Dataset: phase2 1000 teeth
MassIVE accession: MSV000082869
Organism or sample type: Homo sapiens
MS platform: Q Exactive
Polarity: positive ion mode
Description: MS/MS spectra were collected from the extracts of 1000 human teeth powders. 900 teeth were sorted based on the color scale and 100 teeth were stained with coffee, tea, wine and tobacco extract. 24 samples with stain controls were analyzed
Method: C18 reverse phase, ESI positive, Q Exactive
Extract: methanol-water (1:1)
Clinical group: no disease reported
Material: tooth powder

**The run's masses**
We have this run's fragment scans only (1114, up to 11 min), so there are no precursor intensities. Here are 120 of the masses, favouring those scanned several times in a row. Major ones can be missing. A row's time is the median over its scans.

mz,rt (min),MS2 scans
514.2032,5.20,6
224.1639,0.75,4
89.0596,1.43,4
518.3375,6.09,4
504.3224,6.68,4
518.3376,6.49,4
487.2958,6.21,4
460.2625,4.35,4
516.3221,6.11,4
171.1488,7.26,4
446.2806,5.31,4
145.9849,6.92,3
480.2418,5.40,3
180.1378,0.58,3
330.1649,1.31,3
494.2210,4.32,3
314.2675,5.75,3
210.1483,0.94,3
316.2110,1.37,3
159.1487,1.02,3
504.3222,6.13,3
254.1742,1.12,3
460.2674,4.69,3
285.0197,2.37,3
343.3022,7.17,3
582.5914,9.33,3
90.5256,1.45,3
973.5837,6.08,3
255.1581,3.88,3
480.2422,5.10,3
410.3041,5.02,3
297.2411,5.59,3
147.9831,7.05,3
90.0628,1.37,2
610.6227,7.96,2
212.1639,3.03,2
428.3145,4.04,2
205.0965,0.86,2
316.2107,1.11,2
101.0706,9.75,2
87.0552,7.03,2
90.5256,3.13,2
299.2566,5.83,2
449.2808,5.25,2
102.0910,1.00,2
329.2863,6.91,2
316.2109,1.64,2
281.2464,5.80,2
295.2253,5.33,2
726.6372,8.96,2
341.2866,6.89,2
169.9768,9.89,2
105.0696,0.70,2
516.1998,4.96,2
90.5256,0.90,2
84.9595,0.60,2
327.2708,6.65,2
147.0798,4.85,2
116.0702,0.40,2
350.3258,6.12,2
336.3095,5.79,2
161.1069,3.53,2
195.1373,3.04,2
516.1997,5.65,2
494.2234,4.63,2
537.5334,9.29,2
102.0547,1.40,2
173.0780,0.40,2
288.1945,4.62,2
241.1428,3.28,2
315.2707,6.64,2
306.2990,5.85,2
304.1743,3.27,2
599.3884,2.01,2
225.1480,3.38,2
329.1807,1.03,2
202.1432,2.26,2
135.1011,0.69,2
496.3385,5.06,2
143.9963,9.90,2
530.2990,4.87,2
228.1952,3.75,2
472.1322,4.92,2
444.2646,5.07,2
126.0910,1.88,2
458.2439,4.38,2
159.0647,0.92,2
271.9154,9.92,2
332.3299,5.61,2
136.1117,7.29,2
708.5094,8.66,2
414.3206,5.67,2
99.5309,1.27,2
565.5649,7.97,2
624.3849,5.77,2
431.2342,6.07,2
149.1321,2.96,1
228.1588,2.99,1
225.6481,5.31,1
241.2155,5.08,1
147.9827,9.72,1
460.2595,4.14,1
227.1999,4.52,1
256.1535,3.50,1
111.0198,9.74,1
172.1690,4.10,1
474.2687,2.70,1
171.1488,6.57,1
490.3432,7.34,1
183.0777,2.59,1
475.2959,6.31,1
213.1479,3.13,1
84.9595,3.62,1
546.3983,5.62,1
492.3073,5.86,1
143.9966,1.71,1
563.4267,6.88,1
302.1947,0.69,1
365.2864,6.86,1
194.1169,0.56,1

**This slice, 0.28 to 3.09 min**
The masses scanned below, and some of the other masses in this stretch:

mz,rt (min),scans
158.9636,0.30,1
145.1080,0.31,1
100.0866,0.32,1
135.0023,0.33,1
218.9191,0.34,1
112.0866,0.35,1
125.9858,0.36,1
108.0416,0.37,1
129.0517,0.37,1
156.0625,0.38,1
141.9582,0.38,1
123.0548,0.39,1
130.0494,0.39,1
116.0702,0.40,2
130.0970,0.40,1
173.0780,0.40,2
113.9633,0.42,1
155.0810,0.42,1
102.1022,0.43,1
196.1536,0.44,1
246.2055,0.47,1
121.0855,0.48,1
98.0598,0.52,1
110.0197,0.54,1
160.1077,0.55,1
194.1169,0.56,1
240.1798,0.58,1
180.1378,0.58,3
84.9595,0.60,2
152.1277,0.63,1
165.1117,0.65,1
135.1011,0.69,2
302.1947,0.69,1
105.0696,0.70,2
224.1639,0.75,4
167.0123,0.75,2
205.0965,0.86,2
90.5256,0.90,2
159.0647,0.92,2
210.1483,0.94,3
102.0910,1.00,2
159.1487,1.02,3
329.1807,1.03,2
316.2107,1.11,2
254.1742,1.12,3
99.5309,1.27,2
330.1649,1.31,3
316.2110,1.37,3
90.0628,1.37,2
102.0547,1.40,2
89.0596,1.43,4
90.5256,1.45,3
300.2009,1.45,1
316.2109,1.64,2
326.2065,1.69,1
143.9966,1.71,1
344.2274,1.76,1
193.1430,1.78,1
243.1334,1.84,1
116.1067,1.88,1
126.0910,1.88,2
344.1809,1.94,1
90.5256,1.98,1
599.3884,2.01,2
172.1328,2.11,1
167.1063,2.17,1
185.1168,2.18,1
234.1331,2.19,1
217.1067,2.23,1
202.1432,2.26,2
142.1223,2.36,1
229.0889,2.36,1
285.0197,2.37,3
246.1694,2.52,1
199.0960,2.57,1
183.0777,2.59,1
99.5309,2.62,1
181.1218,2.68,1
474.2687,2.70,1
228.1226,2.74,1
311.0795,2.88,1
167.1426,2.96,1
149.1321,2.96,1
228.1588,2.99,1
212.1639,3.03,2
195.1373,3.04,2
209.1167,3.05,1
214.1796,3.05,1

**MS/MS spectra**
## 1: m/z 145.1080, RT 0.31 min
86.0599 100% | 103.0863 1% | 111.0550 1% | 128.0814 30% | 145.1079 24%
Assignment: Likely 4-guanidinobutanamide, NC(=O)CCCN=C(N)N (C5H12N4O, [M+H]+). (p = 0.86). Class: Carboxylic acids and derivatives.
Assigned peaks:
  145.1079 precursor
  128.0814 C5H10N3O+
  86.0599 C4H8NO+
Chance of each structure for C5H12N4O [M+H]+:
  4-guanidinobutanamide, NC(=O)CCCN=C(N)N: 86%
  4-(hydrazinylmethylideneamino)butanamide, NN=CNCCCC(N)=O: 4%
  something else: 10%

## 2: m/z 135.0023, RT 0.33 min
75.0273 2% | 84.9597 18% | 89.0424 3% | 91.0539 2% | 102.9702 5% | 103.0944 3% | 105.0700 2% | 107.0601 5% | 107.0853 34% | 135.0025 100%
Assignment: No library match. No formula scored well.

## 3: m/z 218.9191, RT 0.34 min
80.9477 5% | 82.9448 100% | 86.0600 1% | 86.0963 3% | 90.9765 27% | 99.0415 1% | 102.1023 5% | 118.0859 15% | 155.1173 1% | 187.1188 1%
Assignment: Best ion formula, uncertain: C3HCl2F3NaO2+. (p = 0.58).
Assigned peaks:
  82.9448 CHCl2+
Chance of each structure for C3HCl2F3O2 [M+Na]+:
  dichloromethyl 2,2,2-trifluoroacetate, O=C(OC(Cl)Cl)C(F)(F)F: 36%
  something else: 64%

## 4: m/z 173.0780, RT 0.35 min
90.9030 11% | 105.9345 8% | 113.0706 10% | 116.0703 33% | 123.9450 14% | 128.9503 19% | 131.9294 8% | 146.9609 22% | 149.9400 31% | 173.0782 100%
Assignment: Reads as inorganic or metal-containing ion. This scan alone may not settle the call. (p = 0.78)

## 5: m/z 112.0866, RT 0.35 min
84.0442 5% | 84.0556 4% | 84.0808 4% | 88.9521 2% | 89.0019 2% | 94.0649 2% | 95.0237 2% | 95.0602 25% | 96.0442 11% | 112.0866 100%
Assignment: Ion C5H10N3+, likely [M+H]+ of C5H9N3; structure open. (p = 0.88).
Assigned peaks:
  112.0866 precursor
  95.0602 C5H7N2+
  84.0556 C3H6N3+
Chance of each structure for C5H9N3 [M+H]+:
  5-imino-3,4-dihydro-2H-pyridin-6-amine, N=C1CCCN=C1N: 6%
  2,5-dihydropyrrole-1-carboximidamide, N=C(N)N1CC=CC1: 4%
  something else: 90%

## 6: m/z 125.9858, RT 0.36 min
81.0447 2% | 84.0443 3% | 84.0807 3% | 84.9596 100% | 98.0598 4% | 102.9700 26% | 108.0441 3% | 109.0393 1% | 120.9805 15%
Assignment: Likely calcium adduct ion: CaC3H4NO2+. (p = 0.65)

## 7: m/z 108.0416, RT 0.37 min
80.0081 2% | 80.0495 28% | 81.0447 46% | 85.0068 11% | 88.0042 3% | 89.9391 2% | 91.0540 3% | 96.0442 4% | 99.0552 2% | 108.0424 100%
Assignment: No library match. No formula scored well.

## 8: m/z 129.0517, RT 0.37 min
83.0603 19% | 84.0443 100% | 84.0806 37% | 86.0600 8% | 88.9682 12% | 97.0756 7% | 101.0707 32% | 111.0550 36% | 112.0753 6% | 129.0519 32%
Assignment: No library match. No formula scored well. Fragments with one fitting formula: 84.0443 C4H6NO+, 83.0603 C4H7N2+. Possible markers: 84.0443 (glutamate or glutamine fragment).

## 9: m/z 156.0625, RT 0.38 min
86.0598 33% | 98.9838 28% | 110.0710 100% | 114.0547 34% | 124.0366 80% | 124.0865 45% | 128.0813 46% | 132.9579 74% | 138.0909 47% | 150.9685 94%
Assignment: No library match. No formula scored well. Precursor loses CH4O to 124.0366. Fragments with one fitting formula: 114.0547 C5H8NO2+, 86.0598 C4H8NO+.

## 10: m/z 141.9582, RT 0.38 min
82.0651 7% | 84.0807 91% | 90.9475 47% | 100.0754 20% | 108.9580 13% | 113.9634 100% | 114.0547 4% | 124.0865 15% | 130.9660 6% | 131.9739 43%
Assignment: Likely iron adduct ion: FeC3H4NO2+. (p = 0.97)

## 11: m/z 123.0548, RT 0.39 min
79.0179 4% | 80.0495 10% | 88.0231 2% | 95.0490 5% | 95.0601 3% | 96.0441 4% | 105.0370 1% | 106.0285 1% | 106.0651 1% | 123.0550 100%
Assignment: [M+H]+ of C6H6N2O; best candidate, uncertain: Nicotinamide, NC(=O)c1cccnc1. (p = 0.64). Class: Pyridines and derivatives.
Assigned peaks:
  123.0550 precursor
  106.0285 C6H4NO+
  96.0441 C5H6NO+
  95.0601 C5H7N2+
  80.0495 C5H6N+
  79.0179 C5H3O+
Chance of each structure for C6H6N2O [M+H]+:
  Nicotinamide, NC(=O)c1cccnc1: 64%
  Isonicotinamide, NC(=O)c1ccncc1: 8%
  something else: 28%

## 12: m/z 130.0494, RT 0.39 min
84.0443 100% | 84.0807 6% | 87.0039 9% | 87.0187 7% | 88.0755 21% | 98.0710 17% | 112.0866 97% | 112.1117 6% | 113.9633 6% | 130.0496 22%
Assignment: Likely Pyroglutamic acid, O=C1CCC(C(=O)O)N1 (C5H7NO3, [M+H]+).

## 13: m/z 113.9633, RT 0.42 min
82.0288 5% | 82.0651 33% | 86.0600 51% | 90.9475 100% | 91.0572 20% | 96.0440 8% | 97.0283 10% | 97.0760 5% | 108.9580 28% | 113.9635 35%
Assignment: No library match. No formula scored well.

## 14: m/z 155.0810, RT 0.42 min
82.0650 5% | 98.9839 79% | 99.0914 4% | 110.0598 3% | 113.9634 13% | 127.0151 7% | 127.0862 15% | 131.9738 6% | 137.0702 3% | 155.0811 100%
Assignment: Ion formula C7H11N2O2+; adduct and structure open.

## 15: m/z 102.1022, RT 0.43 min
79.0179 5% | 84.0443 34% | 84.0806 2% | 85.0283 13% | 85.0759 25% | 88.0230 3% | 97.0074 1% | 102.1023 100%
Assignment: Ion C4H12N3+, likely [M+H]+ of C4H11N3; structure open.

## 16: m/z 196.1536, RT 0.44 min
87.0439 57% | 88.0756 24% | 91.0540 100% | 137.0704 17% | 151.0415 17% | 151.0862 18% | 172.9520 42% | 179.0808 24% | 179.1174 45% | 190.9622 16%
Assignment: Best ion formula, uncertain: C8H22NO4+. The call may need more than this one scan.

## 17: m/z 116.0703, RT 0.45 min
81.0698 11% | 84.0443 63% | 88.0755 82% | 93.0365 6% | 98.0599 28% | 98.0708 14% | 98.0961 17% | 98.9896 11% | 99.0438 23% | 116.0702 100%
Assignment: Ion C5H10NO2+, likely [M+H]+ of C5H9NO2; structure open. (p = 0.79).
Assigned peaks:
  116.0702 precursor
  99.0438 C5H7O2+
  98.0599 C5H8NO+
  88.0755 C4H10NO+
  84.0443 C4H6NO+

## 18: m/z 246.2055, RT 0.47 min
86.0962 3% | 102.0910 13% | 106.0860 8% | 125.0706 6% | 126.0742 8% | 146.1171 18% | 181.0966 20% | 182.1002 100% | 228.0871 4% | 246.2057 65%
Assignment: Ion formula C13H28NO3+; adduct and structure open. Much of the strong signal is not assigned to this ion.

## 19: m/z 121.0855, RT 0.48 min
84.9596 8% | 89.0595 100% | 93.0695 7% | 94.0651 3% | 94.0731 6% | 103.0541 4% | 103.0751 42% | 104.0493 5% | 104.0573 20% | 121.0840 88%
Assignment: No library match. Formula candidates: C5H13O3+ 0.93. The first would be C5H12O3 as [M+H]+. Under C5H13O3+: fragment formulas: 103.0751 C5H11O2+, 89.0595 C4H9O2+. Precursor loses H2O to 103.0751, CH4O to 89.0595.

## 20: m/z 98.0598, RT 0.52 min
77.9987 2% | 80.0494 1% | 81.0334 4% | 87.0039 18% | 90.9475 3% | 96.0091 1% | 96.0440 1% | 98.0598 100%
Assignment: Ion formula C5H8NO+; adduct and structure open.

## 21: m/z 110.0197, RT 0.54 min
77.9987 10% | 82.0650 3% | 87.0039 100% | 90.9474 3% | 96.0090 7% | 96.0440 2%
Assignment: Reads as inorganic or metal-containing ion. This scan alone may not settle the call. (p = 0.90)

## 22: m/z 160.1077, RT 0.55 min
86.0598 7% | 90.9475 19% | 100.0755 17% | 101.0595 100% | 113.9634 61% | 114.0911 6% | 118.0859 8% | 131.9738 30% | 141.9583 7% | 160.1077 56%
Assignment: Ion C6H14N3O2+, likely [M+H]+ of C6H13N3O2; structure open. This scan alone may not settle the call. (p = 0.87).
Assigned peaks:
  160.1077 precursor
  118.0859 C5H12NO2+
  101.0595 C5H9O2+
  100.0755 C5H10NO+
  86.0598 C4H8NO+
Chance of each structure for C6H13N3O2 [M+H]+:
  delta-guanidinovaleric acid, N=C(N)NCCCCC(=O)O: 40%
  something else: 60%

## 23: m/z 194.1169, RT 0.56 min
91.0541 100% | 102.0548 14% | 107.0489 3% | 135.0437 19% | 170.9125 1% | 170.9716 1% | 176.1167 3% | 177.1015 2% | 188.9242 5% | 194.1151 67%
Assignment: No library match. Formula candidates: C11H16NO2+ 0.70. The first would be C11H15NO2 as [M+H]+. Under C11H16NO2+: assigned product ions: 135.0437 C8H7O2+, 102.0548 C4H8NO2+, 91.0541 C7H7+. Precursor loses C3H9N to 135.0437.

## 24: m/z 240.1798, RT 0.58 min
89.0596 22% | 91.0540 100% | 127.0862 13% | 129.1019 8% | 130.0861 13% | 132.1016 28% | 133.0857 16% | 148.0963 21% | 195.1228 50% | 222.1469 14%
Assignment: Ion C10H26NO5+, likely [M+NH4]+ of C10H22O5; structure open. (p = 0.88). Class: Organooxygen compounds. This scan alone may not settle the call.
Assigned peaks:
  195.1228 C8H19O5+
  91.0540 C7H7+
  89.0596 C4H9O2+
Chance of each structure for C10H22O5 [M+NH4]+:
  3,6,9,12-Tetraoxatetradecan-1-ol, CCOCCOCCOCCOCCO: 39%
  something else: 61%

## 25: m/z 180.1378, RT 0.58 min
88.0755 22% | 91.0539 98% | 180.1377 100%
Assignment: Ion formula C11H18NO+; adduct and structure open. (p = 1.00). Class: Benzene and substituted derivatives.
Assigned peaks:
  180.1377 precursor
  91.0539 C7H7+
  88.0755 C4H10NO+

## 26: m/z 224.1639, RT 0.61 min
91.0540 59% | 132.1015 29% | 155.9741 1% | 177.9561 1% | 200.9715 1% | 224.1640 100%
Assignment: Best ion formula, uncertain: C13H22NO2+. (p = 0.76). Class: Benzene and substituted derivatives.
Assigned peaks:
  224.1640 precursor
  132.1015 C6H14NO2+
  91.0540 C7H7+
Chance of each structure for C13H22NO2 [M]+:
  benzyl-ethyl-bis(2-hydroxyethyl)azanium, CC[N+](CCO)(CCO)Cc1ccccc1: 11%
  benzyl-[2-(2-hydroxyethoxy)ethyl]-dimethylazanium, C[N+](C)(CCOCCO)Cc1ccccc1: 10%
  C[N+](CCO)(CCCO)Cc1ccccc1 (in silico): 5%
  something else: 74%

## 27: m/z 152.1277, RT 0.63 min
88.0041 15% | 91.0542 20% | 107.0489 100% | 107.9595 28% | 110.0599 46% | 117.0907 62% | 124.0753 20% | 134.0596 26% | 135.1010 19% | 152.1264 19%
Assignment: Ion formula C6H18NO3+; adduct and structure open. This scan alone may not settle the call.

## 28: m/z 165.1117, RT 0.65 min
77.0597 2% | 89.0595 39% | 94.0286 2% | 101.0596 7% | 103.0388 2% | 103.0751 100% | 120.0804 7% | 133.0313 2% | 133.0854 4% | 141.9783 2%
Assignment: Likely Triethylene glycol monomethyl ether, COCCOCCOCCO (C7H16O4, [M+H]+). (p = 0.85).
Assigned peaks:
  133.0854 C6H13O3+
  103.0751 C5H11O2+
  101.0596 C5H9O2+
  89.0595 C4H9O2+
Chance of each structure for C7H16O4 [M+H]+:
  Triethylene glycol monomethyl ether, COCCOCCOCCO: 85%
  something else: 15%

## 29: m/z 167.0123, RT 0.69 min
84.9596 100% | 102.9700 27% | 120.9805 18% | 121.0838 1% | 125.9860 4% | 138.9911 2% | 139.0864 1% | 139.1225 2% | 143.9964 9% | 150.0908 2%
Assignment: Reads as inorganic or metal-containing ion. (p = 0.80)

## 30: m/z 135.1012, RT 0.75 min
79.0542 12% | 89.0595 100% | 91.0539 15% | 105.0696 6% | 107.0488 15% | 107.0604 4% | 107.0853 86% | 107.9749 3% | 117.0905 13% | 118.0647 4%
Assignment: [M+H]+ of C6H14O3; best candidate, uncertain: 2-(2-Ethoxyethoxy)ethanol, CCOCCOCCO.

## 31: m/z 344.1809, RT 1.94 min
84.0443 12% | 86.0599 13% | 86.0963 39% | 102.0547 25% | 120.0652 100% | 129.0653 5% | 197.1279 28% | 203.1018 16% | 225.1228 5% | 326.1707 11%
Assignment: Ion formula C15H26N3O6+; adduct and structure open. (p = 1.00).
Assigned peaks:
  326.1707 C15H24N3O5+
  225.1228 C11H17N2O3+
  203.1018 C8H15N2O4+
  197.1279 C10H17N2O2+
  129.0653 C5H9N2O2+
  120.0652 C4H10NO3+
  102.0547 C4H8NO2+
  86.0963 C5H12N+
  86.0599 C4H8NO+
  84.0443 C4H6NO+

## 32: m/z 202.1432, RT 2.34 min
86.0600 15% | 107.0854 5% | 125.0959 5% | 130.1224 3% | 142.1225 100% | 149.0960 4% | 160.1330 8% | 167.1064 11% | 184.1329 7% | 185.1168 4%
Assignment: Level 3: related to the [M+H]+ ion of Imagabalin, CCCC(C)CC(N)CC(=O)O, with +CO (+27.9949 Da). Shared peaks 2, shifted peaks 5. Ion C10H20NO3+, neutral C10H19NO3. The scaffold is a hypothesis.
Assigned peaks:
  167.1064 C10H15O2+
  149.0960 C10H13O+
  142.1225 C8H16NO+
  125.0959 C8H13O+

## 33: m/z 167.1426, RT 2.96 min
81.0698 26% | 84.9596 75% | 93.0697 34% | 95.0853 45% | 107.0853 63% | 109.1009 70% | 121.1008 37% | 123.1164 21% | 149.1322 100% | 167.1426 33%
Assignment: Ion formula C11H19O+; adduct and structure open. (p = 1.00).
Assigned peaks:
  167.1426 precursor
  149.1322 C11H17+
  123.1164 C9H15+
  121.1008 C9H13+
  109.1009 C8H13+
  107.0853 C8H11+
  95.0853 C7H11+
  93.0697 C7H9+
  81.0698 C6H9+

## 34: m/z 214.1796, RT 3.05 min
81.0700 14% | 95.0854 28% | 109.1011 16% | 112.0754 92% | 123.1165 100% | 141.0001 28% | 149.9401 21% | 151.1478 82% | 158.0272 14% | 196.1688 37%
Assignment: Ion formula C12H24NO2+; adduct and structure open. (p = 1.00).
Assigned peaks:
  196.1688 C12H22NO+
  151.1478 C11H19+
  123.1165 C9H15+
  112.0754 C6H10NO+
  109.1011 C8H13+
  95.0854 C7H11+
  81.0700 C6H9+

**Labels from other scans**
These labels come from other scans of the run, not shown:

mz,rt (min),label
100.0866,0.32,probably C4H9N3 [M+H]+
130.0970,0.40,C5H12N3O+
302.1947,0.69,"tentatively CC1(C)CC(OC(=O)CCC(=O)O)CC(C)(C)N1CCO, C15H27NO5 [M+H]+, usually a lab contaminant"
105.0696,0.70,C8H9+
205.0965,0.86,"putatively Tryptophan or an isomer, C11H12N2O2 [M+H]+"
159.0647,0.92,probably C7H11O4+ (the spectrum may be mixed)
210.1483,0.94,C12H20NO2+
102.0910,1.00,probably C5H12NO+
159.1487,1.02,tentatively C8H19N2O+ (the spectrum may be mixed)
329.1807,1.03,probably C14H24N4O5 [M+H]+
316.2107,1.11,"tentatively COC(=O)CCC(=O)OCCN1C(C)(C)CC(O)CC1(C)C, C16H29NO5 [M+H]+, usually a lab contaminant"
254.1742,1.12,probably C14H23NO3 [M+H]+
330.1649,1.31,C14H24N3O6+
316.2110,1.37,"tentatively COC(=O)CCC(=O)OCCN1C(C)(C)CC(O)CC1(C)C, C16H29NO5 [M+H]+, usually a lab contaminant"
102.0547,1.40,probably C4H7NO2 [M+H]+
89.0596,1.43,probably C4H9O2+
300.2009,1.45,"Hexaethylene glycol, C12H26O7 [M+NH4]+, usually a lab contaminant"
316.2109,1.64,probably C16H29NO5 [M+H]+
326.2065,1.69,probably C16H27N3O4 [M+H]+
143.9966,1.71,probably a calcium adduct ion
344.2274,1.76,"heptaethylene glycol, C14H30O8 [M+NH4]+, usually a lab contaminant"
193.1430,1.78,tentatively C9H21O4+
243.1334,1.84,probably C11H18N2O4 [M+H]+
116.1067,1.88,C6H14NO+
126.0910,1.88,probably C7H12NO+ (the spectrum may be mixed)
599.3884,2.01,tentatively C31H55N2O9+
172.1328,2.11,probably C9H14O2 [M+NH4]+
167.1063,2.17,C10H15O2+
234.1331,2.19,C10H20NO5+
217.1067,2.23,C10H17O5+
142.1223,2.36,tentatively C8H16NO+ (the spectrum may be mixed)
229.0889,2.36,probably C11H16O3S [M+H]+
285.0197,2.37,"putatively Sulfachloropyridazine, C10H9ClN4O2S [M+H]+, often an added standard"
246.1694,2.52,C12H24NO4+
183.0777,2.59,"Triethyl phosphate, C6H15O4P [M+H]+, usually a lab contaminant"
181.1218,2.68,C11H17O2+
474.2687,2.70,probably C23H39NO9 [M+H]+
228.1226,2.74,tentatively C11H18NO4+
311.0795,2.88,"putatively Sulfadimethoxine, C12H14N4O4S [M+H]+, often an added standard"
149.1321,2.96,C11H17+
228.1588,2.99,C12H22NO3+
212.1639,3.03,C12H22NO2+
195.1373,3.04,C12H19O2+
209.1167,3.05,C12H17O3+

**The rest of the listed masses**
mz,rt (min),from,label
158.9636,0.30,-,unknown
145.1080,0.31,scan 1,"likely 4-guanidinobutanamide, C5H12N4O [M+H]+"
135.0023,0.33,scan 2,unknown
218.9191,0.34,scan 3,tentatively C3HCl2F3NaO2+
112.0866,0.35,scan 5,probably C5H9N3 [M+H]+
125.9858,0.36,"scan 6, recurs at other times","probably a calcium adduct ion (perhaps background, or a peak's tail)"
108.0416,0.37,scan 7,unknown
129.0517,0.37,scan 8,unknown
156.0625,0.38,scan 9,unknown
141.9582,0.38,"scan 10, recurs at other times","probably an iron adduct ion (perhaps background, or a peak's tail)"
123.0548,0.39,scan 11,"tentatively Nicotinamide, C6H6N2O [M+H]+"
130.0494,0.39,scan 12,"likely Pyroglutamic acid, C5H7NO3 [M+H]+"
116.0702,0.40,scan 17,probably C5H9NO2 [M+H]+
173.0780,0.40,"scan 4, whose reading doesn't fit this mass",unknown
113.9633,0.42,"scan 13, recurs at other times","unknown (perhaps background, or a peak's tail)"
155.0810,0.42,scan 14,probably C7H11N2O2+
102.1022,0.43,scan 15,probably C4H11N3 [M+H]+
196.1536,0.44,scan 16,tentatively C8H22NO4+
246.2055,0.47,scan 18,probably C13H28NO3+ (the spectrum may be mixed)
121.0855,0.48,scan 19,unknown
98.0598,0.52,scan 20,probably C5H8NO+
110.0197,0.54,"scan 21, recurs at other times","probably an inorganic or metal-containing ion (perhaps background, or a peak's tail)"
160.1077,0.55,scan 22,probably C6H13N3O2 [M+H]+
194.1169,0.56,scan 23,unknown
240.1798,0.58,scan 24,probably C10H22O5 [M+NH4]+
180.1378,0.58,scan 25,C11H18NO+
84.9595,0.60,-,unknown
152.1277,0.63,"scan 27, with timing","probably [M+NH4]+ of the molecule that gives 135.1011 (tentatively 2-(2-Ethoxyethoxy)ethanol), usually a lab contaminant"
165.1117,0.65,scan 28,"likely Triethylene glycol monomethyl ether, C7H16O4 [M+H]+, usually a lab contaminant"
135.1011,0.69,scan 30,"tentatively 2-(2-Ethoxyethoxy)ethanol, C6H14O3 [M+H]+, usually a lab contaminant"
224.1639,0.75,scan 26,tentatively C13H22NO2+
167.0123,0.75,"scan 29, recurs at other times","probably an inorganic or metal-containing ion (perhaps background, or a peak's tail)"
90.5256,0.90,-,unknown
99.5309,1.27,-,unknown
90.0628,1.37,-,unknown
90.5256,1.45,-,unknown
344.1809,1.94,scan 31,C15H26N3O6+
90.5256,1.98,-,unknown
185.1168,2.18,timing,probably [M+H-NH3]+ of the molecule that gives 202.1432 (C10H19NO3)
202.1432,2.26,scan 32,probably C10H19NO3 [M+H]+
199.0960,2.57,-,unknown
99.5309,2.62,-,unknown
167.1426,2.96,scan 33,C11H19O+
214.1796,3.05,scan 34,C12H24NO2+

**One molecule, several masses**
- At 0.69 min, 2 masses probably come from one molecule, tentatively 2-(2-Ethoxyethoxy)ethanol (C6H14O3), usually a lab contaminant: 135.1011 [M+H]+ and 152.1277 [M+NH4]+.
- At 2.26 min, 2 masses probably come from one molecule, C10H19NO3: 202.1432 [M+H]+ and 185.1168 [M+H-NH3]+.